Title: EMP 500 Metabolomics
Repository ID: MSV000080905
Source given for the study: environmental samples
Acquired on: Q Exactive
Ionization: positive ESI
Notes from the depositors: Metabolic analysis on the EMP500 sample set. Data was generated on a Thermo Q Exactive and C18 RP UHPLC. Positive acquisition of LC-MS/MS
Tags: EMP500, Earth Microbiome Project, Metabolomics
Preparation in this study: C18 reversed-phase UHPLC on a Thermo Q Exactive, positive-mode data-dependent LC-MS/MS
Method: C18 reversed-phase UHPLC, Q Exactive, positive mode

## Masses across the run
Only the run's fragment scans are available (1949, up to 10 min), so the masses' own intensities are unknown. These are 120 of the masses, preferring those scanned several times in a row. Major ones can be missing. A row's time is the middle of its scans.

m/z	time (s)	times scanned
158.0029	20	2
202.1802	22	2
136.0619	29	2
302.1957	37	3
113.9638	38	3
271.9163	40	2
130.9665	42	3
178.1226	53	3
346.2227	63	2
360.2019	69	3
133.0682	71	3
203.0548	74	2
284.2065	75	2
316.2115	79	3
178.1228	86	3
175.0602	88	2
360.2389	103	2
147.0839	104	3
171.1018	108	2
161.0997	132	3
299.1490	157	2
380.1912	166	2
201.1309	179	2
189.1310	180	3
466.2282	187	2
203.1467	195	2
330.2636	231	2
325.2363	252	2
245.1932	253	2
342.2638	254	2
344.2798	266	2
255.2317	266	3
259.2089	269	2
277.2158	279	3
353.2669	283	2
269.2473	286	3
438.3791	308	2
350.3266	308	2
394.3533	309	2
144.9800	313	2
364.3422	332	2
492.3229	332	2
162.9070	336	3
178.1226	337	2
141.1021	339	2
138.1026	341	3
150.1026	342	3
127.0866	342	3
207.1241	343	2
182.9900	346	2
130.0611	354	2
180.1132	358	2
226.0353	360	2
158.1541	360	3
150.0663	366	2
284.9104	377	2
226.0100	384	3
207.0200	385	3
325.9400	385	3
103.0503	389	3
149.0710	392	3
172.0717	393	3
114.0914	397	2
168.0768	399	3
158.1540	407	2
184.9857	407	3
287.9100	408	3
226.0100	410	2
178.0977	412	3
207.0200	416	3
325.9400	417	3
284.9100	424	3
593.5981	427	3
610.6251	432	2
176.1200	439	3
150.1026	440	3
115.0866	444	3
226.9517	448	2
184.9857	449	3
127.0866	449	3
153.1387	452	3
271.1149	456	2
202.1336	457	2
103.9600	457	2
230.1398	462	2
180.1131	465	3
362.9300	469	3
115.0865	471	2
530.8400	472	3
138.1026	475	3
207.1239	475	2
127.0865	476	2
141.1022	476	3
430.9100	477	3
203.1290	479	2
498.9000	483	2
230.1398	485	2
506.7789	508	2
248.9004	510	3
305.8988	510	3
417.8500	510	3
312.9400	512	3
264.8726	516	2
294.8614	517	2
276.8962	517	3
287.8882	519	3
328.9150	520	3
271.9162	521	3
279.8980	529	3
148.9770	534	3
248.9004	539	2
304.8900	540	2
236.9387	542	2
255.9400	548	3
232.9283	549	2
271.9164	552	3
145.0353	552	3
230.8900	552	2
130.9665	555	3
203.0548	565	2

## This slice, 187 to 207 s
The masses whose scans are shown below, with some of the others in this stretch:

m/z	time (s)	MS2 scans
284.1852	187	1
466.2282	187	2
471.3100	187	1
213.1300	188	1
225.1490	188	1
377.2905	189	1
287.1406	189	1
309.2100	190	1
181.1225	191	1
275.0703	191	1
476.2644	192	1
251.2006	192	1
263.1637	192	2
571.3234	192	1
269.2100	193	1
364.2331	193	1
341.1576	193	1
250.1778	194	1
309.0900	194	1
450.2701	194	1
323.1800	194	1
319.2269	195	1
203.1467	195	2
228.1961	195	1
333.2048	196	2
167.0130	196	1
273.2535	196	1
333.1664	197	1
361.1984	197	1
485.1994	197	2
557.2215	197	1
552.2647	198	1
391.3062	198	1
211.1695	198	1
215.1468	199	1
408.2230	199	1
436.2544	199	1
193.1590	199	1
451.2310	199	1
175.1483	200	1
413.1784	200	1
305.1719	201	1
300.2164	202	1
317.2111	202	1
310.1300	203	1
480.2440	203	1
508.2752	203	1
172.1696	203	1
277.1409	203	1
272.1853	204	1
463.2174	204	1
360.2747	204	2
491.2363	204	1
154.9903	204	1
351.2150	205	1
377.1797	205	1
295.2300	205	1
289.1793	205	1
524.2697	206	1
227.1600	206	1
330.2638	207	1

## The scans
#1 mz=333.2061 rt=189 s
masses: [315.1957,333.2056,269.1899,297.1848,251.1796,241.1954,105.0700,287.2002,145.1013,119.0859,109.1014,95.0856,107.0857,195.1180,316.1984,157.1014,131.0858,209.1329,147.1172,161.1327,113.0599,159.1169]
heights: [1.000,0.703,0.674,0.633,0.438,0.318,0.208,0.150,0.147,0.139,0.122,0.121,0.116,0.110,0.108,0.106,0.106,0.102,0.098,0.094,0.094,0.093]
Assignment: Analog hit: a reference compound | C=CC1(C)CC(O)C2(CCC3C(C)(C(=O)O)CCCC3(C)C2=O)C1 | [M+H]+ | delta -2.0157 | -H2. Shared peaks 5, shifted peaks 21. Likely C20H28O4, observed as [M+H]+. Suggests two fewer hydrogens (one more ring or double bond). The link is tentative.
Peaks: 105.0700 C8H9+; 107.0857 C8H11+; 109.1014 C8H13+; 119.0859 C9H11+; 131.0858 C10H11+; 145.1013 C11H13+; 147.1172 C11H15+; 157.1014 C12H13+; 159.1169 C12H15+; 161.1327 C12H17+; 241.1954 C18H25+; 251.1796 C19H23+; 269.1899 C19H25O+; 287.2002 C19H27O2+; 297.1848 C20H25O2+; 315.1957 C20H27O3+; 333.2056 C20H29O4+ precursor

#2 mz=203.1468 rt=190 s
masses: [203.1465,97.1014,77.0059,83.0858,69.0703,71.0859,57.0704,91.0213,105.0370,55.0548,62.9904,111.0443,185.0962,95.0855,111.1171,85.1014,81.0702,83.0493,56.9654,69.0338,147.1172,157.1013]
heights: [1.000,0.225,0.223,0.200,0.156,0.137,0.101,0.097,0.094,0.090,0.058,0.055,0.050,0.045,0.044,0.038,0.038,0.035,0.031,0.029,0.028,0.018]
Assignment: C11H23OS+; most likely C11H22OS as [M+H]+. No structure assigned.
Peaks: 55.0548 C4H7+; 57.0704 C4H9+; 62.9904 CH3OS+; 69.0338 C4H5O+; 69.0703 C5H9+; 71.0859 C5H11+; 77.0059 C2H5OS+; 81.0702 C6H9+; 83.0493 C5H7O+; 83.0858 C6H11+; 85.1014 C6H13+; 91.0213 C3H7OS+; 95.0855 C7H11+; 97.1014 C7H13+; 105.0370 C4H9OS+; 111.1171 C8H15+; 203.1465 C11H23OS+ precursor

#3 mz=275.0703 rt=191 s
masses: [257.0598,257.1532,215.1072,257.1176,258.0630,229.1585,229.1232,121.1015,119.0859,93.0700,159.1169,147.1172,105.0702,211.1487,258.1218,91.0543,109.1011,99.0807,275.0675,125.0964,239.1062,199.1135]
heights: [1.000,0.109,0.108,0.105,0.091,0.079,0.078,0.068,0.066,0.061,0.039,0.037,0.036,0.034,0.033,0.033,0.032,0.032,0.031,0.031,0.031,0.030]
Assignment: Precursor loses H2O to 257.0598. By mass alone: 121.1015 C9H13+, 119.0859 C9H11+, 93.0700 C7H9+. Formula candidates: C12H17Cl2N2O+, score 0.19; C11H17ClN2O2P+, score 0.10.

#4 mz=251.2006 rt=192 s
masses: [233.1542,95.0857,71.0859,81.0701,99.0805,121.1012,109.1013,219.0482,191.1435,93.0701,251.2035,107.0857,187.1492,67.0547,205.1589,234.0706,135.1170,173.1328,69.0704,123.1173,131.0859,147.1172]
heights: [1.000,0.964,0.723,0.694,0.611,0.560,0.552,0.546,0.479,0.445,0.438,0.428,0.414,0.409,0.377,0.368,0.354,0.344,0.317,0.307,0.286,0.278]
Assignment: Composition C16H27O2+; not identified further.
Peaks: 67.0547 C5H7+; 69.0704 C5H9+; 71.0859 C5H11+; 81.0701 C6H9+; 93.0701 C7H9+; 95.0857 C7H11+; 99.0805 C6H11O+; 107.0857 C8H11+; 109.1013 C8H13+; 121.1012 C9H13+; 123.1173 C9H15+; 131.0859 C10H11+; 135.1170 C10H15+; 147.1172 C11H15+; 173.1328 C13H17+; 187.1492 C14H19+; 191.1435 C13H19O+; 205.1589 C14H21O+; 251.2035 C16H27O2+ precursor

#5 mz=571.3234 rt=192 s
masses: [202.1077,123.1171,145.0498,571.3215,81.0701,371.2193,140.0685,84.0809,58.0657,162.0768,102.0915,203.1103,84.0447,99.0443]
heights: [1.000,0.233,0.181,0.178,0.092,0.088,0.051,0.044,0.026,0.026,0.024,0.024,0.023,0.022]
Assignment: By mass alone: 123.1171 C9H15+, 81.0701 C6H9+.

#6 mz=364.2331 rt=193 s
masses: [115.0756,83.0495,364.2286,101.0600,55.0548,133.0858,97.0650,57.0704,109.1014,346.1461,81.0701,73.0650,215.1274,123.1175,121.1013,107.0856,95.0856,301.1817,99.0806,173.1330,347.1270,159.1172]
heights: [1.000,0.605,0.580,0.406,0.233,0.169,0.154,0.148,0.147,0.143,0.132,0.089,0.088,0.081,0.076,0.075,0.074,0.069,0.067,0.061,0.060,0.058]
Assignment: Formula candidates: C17H34NO7+, score 0.70. If C17H34NO7+: assigned product ions: 215.1274 C11H19O4+, 173.1330 C13H17+, 159.1172 C12H15+, 133.0858 C6H13O3+, 123.1175 C9H15+, 121.1013 C9H13+, 115.0756 C6H11O2+, 109.1014 C8H13+, 107.0856 C8H11+, 101.0600 C5H9O2+, 99.0806 C6H11O+, 97.0650 C6H9O+, 95.0856 C7H11+, 83.0495 C5H7O+, 81.0701 C6H9+, 73.0650 C4H9O+, 57.0704 C4H9+, 55.0548 C4H7+.

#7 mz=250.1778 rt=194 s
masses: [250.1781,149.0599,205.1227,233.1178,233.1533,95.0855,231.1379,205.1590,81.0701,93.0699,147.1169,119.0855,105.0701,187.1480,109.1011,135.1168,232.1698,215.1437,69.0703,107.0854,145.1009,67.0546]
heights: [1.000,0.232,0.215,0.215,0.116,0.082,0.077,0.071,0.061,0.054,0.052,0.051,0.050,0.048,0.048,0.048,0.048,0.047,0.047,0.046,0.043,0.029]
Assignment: Composition C13H25NNaO2+; not identified further. Another ion of the same compound would help confirm this.

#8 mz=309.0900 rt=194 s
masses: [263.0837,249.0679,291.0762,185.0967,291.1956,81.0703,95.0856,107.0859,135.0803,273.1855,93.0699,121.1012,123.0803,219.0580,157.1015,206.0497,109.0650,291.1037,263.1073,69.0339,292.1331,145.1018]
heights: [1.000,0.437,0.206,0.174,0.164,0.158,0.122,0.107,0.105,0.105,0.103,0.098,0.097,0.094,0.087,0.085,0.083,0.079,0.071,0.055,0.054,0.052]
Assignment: By mass alone: 157.1015 C12H13+, 145.1018 C11H13+, 121.1012 C9H13+, 109.0650 C7H9O+, 107.0859 C8H11+, 95.0856 C7H11+, 93.0699 C7H9+, 81.0703 C6H9+, 69.0339 C4H5O+. Formula candidates: C16H18ClO4+, score 0.11.

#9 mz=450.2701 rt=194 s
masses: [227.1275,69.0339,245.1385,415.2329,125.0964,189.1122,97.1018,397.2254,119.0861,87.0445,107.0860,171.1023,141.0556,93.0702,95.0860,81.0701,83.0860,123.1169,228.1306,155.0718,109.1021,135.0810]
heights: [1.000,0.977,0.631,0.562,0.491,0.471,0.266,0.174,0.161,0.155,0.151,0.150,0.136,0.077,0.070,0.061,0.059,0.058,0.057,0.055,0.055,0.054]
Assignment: Best ion formula, uncertain: C21H40NO9+.
Peaks: 69.0339 C4H5O+; 81.0701 C6H9+; 83.0860 C6H11+; 87.0445 C4H7O2+; 93.0702 C7H9+; 95.0860 C7H11+; 97.1018 C7H13+; 107.0860 C8H11+; 109.1021 C8H13+; 119.0861 C9H11+; 123.1169 C9H15+; 125.0964 C8H13O+; 135.0810 C9H11O+; 141.0556 C7H9O3+; 171.1023 C9H15O3+; 189.1122 C9H17O4+; 227.1275 C12H19O4+; 245.1385 C12H21O5+; 415.2329 C21H35O8+

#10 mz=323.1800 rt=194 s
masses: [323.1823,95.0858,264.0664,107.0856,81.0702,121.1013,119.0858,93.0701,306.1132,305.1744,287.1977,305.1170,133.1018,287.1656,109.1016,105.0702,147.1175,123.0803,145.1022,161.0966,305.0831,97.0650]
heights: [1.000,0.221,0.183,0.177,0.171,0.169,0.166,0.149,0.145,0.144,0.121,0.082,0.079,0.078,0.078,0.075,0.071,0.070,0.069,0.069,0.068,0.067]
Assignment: By mass alone: 147.1175 C11H15+, 145.1022 C11H13+, 133.1018 C10H13+, 121.1013 C9H13+, 119.0858 C9H11+, 109.1016 C8H13+, 107.0856 C8H11+, 105.0702 C8H9+, 95.0858 C7H11+, 93.0701 C7H9+, 81.0702 C6H9+.

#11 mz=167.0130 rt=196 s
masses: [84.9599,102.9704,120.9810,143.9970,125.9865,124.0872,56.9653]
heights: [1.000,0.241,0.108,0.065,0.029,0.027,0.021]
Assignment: Likely inorganic or metal-containing ion.

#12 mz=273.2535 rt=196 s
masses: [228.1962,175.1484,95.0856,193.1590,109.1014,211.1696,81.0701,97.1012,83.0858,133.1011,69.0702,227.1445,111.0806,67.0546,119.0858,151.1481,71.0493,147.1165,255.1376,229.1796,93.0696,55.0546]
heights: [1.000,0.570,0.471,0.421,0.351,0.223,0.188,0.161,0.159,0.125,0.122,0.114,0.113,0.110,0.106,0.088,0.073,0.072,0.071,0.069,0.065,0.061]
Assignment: Best ion formula, uncertain: C15H33N2O2+. The call may need more than this one scan.
Peaks: 55.0546 C4H7+; 67.0546 C5H7+; 69.0702 C5H9+; 71.0493 C4H7O+; 81.0701 C6H9+; 83.0858 C6H11+; 93.0696 C7H9+; 95.0856 C7H11+; 97.1012 C7H13+; 109.1014 C8H13+; 111.0806 C7H11O+; 119.0858 C9H11+; 133.1011 C10H13+; 147.1165 C11H15+; 228.1962 C13H26NO2+

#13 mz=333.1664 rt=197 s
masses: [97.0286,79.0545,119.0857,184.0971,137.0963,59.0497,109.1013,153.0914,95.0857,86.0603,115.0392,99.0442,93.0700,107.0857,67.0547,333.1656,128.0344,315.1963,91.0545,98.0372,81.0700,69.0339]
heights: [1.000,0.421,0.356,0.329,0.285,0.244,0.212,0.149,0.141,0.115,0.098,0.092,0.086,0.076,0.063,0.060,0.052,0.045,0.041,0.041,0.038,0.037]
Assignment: C17H26NaO5+; most likely C17H26O5 as [M+Na]+. No structure assigned. Another ion of the same compound would help confirm this.
Peaks: 59.0497 C3H7O+; 67.0547 C5H7+; 79.0545 C6H7+; 91.0545 C7H7+; 93.0700 C7H9+; 95.0857 C7H11+; 97.0286 C5H5O2+; 99.0442 C5H7O2+; 107.0857 C8H11+; 109.1013 C8H13+; 115.0392 C5H7O3+; 119.0857 C9H11+; 137.0963 C9H13O+; 153.0914 C9H13O2+; 333.1656 C17H26NaO5+ precursor

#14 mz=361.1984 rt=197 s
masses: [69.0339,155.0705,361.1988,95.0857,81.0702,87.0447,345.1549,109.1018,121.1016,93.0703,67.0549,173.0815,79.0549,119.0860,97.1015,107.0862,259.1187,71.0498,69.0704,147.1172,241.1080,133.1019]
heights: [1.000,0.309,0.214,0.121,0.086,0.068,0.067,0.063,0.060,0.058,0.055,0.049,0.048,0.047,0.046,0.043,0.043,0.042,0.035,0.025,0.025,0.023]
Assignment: Best ion formula, uncertain: C19H30NaO5+.
Peaks: 67.0549 C5H7+; 69.0339 C4H5O+; 71.0498 C4H7O+; 79.0549 C6H7+; 81.0702 C6H9+; 87.0447 C4H7O2+; 93.0703 C7H9+; 95.0857 C7H11+; 97.1015 C7H13+; 107.0862 C8H11+; 109.1018 C8H13+; 119.0860 C9H11+; 121.1016 C9H13+; 155.0705 C8H11O3+; 173.0815 C8H13O4+; 361.1988 C19H30NaO5+ precursor

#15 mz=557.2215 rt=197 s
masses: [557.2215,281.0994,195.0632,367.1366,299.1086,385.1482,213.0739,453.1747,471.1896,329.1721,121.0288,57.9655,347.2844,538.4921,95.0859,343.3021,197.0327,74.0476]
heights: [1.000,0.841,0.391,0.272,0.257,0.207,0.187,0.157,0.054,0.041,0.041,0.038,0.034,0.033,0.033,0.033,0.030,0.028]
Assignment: [M+Na]+ of C24H38O13, probably CC(O)CC(=O)OC(C)CC(=O)OC(C)CC(=O)OC(C)CC(=O)OC(C)CC(=O)OC(C)CC(=O)O. Likely class: Carboxylic acids and derivatives.
Peaks: 121.0288 C7H5O2+; 195.0632 C8H12NaO4+; 213.0739 C8H14NaO5+; 281.0994 C12H18NaO6+; 299.1086 C21H15O2+; 329.1721 C18H26NaO4+; 367.1366 C16H24NaO8+; 557.2215 C24H38NaO13+ precursor
Possible structures for C24H38O13 [M+Na]+ (probability): CC(O)CC(=O)OC(C)CC(=O)OC(C)CC(=O)OC(C)CC(=O)OC(C)CC(=O)OC(C)CC(=O)O (79%); other (21%)

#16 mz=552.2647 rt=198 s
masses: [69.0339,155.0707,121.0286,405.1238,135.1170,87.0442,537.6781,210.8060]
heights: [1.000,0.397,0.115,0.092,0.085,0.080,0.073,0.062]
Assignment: Elutes with scan 15, and together they fit one molecule, C24H38O13, as [M+Na]+ there and [M+NH4]+ here. [M+NH4]+ of C24H38O13, probably CC(O)CC(=O)OC(C)CC(=O)OC(C)CC(=O)OC(C)CC(=O)OC(C)CC(=O)OC(C)CC(=O)O. Likely class: Carboxylic acids and derivatives.
Peaks: 69.0339 C4H5O+; 87.0442 C4H7O2+; 121.0286 C7H5O2+; 135.1170 C10H15+; 155.0707 C8H11O3+
Possible structures for C24H38O13 [M+NH4]+ (probability): CC(O)CC(=O)OC(C)CC(=O)OC(C)CC(=O)OC(C)CC(=O)OC(C)CC(=O)OC(C)CC(=O)O (76%); other (24%)

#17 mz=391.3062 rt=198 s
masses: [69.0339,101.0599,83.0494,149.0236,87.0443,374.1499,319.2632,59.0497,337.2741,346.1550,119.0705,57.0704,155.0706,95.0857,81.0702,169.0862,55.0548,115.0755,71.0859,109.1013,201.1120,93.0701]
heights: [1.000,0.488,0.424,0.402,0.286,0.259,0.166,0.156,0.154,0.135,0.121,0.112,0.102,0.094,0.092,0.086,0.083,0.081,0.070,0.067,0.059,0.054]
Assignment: C21H43O6+; most likely C21H42O6 as [M+H]+. No structure assigned. This scan alone may not settle the call.
Peaks: 55.0548 C4H7+; 57.0704 C4H9+; 59.0497 C3H7O+; 69.0339 C4H5O+; 71.0859 C5H11+; 81.0702 C6H9+; 83.0494 C5H7O+; 87.0443 C4H7O2+; 93.0701 C7H9+; 95.0857 C7H11+; 101.0599 C5H9O2+; 109.1013 C8H13+; 115.0755 C6H11O2+; 119.0705 C5H11O3+; 155.0706 C8H11O3+; 169.0862 C9H13O3+; 201.1120 C10H17O4+; 319.2632 C21H35O2+; 337.2741 C21H37O3+

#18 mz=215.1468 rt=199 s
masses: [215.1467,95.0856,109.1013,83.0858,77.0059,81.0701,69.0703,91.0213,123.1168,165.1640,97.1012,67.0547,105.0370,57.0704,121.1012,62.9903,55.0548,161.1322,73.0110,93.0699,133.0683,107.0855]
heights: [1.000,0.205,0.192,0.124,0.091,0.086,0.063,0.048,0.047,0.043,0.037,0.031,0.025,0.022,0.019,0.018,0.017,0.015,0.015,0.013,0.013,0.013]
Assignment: Best ion formula, uncertain: C12H23OS+.
Peaks: 55.0548 C4H7+; 57.0704 C4H9+; 62.9903 CH3OS+; 67.0547 C5H7+; 69.0703 C5H9+; 73.0110 C3H5S+; 77.0059 C2H5OS+; 81.0701 C6H9+; 83.0858 C6H11+; 91.0213 C3H7OS+; 93.0699 C7H9+; 95.0856 C7H11+; 97.1012 C7H13+; 105.0370 C4H9OS+; 107.0855 C8H11+; 109.1013 C8H13+; 121.1012 C9H13+; 123.1168 C9H15+; 133.0683 C6H13OS+; 161.1322 C12H17+; 165.1640 C12H21+; 215.1467 C12H23OS+ precursor

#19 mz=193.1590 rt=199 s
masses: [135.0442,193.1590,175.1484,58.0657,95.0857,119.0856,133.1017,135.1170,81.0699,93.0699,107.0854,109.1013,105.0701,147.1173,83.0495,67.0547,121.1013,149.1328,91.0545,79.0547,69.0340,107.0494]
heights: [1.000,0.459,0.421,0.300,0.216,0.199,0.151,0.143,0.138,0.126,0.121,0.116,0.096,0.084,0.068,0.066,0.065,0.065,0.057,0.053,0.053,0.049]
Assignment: Composition C13H21O+; not identified further. Possibly formed in the source.
Peaks: 67.0547 C5H7+; 69.0340 C4H5O+; 79.0547 C6H7+; 81.0699 C6H9+; 83.0495 C5H7O+; 91.0545 C7H7+; 93.0699 C7H9+; 95.0857 C7H11+; 105.0701 C8H9+; 107.0494 C7H7O+; 107.0854 C8H11+; 109.1013 C8H13+; 119.0856 C9H11+; 121.1013 C9H13+; 133.1017 C10H13+; 135.1170 C10H15+; 147.1173 C11H15+; 149.1328 C11H17+; 175.1484 C13H19+; 193.1590 C13H21O+ precursor

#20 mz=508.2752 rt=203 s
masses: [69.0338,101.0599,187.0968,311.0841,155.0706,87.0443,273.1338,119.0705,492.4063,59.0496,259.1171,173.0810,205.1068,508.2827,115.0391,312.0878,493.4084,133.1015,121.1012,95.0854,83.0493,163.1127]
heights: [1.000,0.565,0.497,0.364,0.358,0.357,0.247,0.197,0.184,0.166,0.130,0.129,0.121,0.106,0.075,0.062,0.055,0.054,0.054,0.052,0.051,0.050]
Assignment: Composition C23H42NO11+; not identified further. Likely class: Carboxylic acids and derivatives.
Peaks: 59.0496 C3H7O+; 69.0338 C4H5O+; 83.0493 C5H7O+; 87.0443 C4H7O2+; 95.0854 C7H11+; 101.0599 C5H9O2+; 115.0391 C5H7O3+; 119.0705 C5H11O3+; 121.1012 C9H13+; 133.1015 C10H13+; 155.0706 C8H11O3+; 163.1127 C11H15O+; 173.0810 C8H13O4+; 187.0968 C9H15O4+; 205.1068 C9H17O5+; 259.1171 C12H19O6+; 273.1338 C13H21O6+

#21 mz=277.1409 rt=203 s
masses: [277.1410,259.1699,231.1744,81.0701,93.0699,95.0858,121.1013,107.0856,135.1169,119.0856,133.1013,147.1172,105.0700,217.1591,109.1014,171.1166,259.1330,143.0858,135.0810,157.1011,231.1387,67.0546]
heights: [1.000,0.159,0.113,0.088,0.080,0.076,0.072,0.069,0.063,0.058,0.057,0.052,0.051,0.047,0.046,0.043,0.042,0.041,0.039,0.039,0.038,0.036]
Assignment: C14H22NaO4+; most likely C14H22O4 as [M+Na]+. No structure assigned.
Peaks: 67.0546 C5H7+; 81.0701 C6H9+; 93.0699 C7H9+; 95.0858 C7H11+; 105.0700 C8H9+; 107.0856 C8H11+; 109.1014 C8H13+; 119.0856 C9H11+; 121.1013 C9H13+; 133.1013 C10H13+; 135.0810 C9H11O+; 135.1169 C10H15+; 143.0858 C11H11+; 147.1172 C11H15+; 157.1011 C12H13+; 171.1166 C13H15+; 277.1410 C14H22NaO4+ precursor

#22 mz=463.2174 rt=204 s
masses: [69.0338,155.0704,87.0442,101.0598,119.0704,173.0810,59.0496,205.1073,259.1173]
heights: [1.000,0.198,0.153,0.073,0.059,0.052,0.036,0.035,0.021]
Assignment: Composition C21H35O11+; not identified further. Likely class: Carboxylic acids and derivatives.
Peaks: 69.0338 C4H5O+; 87.0442 C4H7O2+; 101.0598 C5H9O2+; 119.0704 C5H11O3+; 155.0704 C8H11O3+; 173.0810 C8H13O4+

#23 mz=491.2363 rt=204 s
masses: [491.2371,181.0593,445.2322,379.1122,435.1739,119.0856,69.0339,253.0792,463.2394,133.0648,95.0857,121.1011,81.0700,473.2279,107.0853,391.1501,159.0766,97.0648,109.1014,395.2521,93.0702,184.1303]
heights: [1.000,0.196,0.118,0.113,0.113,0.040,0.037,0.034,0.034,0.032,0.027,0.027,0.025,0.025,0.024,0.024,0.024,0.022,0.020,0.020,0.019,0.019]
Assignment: Best ion formula, uncertain: C23H36N2NaO8+. This scan alone may not settle the call.
Peaks: 69.0339 C4H5O+; 81.0700 C6H9+; 93.0702 C7H9+; 95.0857 C7H11+; 97.0648 C6H9O+; 107.0853 C8H11+; 109.1014 C8H13+; 119.0856 C9H11+; 121.1011 C9H13+; 133.0648 C9H9O+; 159.0766 C6H11N2O3+; 181.0593 C6H10N2NaO3+; 184.1303 C8H19NNaO2+; 253.0792 C9H14N2NaO5+; 379.1122 C15H20N2NaO8+; 435.1739 C19H28N2NaO8+; 445.2322 C22H34N2NaO6+; 463.2394 C22H36N2NaO7+; 473.2279 C23H34N2NaO7+; 491.2371 C23H36N2NaO8+ precursor

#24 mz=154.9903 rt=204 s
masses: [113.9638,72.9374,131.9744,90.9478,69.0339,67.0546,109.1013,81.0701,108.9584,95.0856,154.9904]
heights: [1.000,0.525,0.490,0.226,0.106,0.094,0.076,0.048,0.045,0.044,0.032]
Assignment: Likely inorganic or metal-containing ion.

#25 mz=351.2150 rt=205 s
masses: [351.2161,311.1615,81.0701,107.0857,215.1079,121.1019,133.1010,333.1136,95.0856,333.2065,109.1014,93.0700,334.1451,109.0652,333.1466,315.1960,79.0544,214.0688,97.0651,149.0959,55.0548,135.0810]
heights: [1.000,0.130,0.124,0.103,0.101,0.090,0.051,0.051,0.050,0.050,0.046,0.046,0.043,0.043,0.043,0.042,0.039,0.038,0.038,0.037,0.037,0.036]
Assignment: Composition C20H31O5+; not identified further.
Peaks: 55.0548 C4H7+; 79.0544 C6H7+; 81.0701 C6H9+; 93.0700 C7H9+; 95.0856 C7H11+; 97.0651 C6H9O+; 107.0857 C8H11+; 109.0652 C7H9O+; 109.1014 C8H13+; 121.1019 C9H13+; 133.1010 C10H13+; 135.0810 C9H11O+; 149.0959 C10H13O+; 315.1960 C20H27O3+; 333.2065 C20H29O4+; 351.2161 C20H31O5+ precursor

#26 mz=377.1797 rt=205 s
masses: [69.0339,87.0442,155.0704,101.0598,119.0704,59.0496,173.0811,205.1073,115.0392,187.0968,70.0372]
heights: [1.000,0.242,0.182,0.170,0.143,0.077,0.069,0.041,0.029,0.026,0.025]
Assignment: C17H29O9+; most likely C17H28O9 as [M+H]+. No structure assigned. Likely class: Carboxylic acids and derivatives.
Peaks: 59.0496 C3H7O+; 69.0339 C4H5O+; 87.0442 C4H7O2+; 101.0598 C5H9O2+; 119.0704 C5H11O3+; 155.0704 C8H11O3+; 173.0811 C8H13O4+; 205.1073 C9H17O5+
Possible structures for C17H28O9 [M+H]+ (probability): COC(=O)CC(C)OC(=O)CC(C)OC(=O)CC(C)OC(=O)CC(C)O (in silico) (15%); COC(C)CC(=O)OC(C)CC(=O)OC(C)CC(=O)OC(C)CC(=O)O (in silico) (3%); other (82%)

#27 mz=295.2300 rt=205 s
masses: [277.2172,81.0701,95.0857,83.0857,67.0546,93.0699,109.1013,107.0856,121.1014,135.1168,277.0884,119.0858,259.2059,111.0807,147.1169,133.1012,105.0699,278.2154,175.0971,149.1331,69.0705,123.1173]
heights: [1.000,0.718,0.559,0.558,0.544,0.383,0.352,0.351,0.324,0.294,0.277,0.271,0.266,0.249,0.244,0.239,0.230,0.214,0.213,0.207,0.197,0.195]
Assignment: By mass alone: 95.0857 C7H11+, 93.0699 C7H9+, 83.0857 C6H11+, 81.0701 C6H9+, 69.0705 C5H9+, 67.0546 C5H7+.

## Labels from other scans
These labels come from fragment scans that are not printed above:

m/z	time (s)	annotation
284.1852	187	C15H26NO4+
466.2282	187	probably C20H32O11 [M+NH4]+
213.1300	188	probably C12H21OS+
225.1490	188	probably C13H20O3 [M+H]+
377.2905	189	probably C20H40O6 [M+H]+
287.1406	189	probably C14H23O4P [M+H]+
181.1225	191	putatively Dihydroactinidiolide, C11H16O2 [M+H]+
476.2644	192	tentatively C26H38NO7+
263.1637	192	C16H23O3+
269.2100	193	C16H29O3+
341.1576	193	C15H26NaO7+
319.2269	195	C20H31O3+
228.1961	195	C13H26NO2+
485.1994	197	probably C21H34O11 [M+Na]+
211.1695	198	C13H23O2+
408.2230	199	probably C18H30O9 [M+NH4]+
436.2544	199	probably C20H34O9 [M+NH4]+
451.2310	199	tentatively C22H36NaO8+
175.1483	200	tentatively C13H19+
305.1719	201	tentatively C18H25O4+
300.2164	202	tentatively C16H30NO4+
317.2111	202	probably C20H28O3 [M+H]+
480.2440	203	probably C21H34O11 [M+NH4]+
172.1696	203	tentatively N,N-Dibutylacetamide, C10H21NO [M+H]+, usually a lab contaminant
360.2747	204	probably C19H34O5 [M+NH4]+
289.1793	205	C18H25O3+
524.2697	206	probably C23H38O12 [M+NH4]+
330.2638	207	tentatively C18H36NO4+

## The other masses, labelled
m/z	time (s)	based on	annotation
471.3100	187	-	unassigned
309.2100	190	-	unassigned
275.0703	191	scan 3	unassigned
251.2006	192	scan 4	C16H27O2+
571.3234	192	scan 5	unassigned
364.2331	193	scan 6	unassigned
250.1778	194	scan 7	probably C13H25NNaO2+
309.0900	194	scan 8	unassigned
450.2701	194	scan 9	tentatively C21H40NO9+
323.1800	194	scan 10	unassigned
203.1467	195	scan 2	probably C11H22OS [M+H]+
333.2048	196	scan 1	probably C20H28O4 [M+H]+
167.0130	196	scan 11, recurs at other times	probably an inorganic or metal-containing ion (perhaps background, or a peak's tail)
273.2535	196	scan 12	tentatively C15H33N2O2+
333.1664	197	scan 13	probably C17H26O5 [M+Na]+
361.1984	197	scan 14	tentatively C19H30NaO5+
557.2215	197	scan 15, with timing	probably [M+Na]+ of the molecule that gives 552.2647 (C24H38O13), usually a lab contaminant
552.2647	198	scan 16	likely CC(O)CC(=O)OC(C)CC(=O)OC(C)CC(=O)OC(C)CC(=O)OC(C)CC(=O)OC(C)CC(=O)O, C24H38O13 [M+NH4]+, usually a lab contaminant
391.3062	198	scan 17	probably C21H42O6 [M+H]+
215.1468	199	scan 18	tentatively C12H23OS+
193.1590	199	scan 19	C13H21O+
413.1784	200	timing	probably [M+Na]+ of the molecule that gives 408.2230 (C18H30O9)
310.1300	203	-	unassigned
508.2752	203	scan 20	C23H42NO11+
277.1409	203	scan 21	probably C14H22O4 [M+Na]+
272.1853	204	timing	probably [M+NH4]+ of the molecule that gives 277.1409 (C14H22O4)
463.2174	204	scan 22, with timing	probably [M+H]+ of the molecule that gives 480.2440 (C21H34O11)
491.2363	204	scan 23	tentatively C23H36N2NaO8+
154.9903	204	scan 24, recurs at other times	probably an inorganic or metal-containing ion (perhaps background, or a peak's tail)
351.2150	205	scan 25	C20H31O5+
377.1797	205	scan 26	probably C17H28O9 [M+H]+
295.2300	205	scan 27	unassigned
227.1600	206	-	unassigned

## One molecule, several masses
- At 198 s, 2 masses probably come from one molecule, likely CC(O)CC(=O)OC(C)CC(=O)OC(C)CC(=O)OC(C)CC(=O)OC(C)CC(=O)OC(C)CC(=O)O (C24H38O13), usually a lab contaminant: 552.2647 [M+NH4]+ and 557.2215 [M+Na]+.
- At 199 s, 2 masses probably come from one molecule, C18H30O9: 408.2230 [M+NH4]+ and 413.1784 [M+Na]+.
- At 203 s, 2 masses probably come from one molecule, C21H34O11: 480.2440 [M+NH4]+ and 463.2174 [M+H]+.
- At 203 s, 2 masses probably come from one molecule, C14H22O4: 277.1409 [M+Na]+ and 272.1853 [M+NH4]+.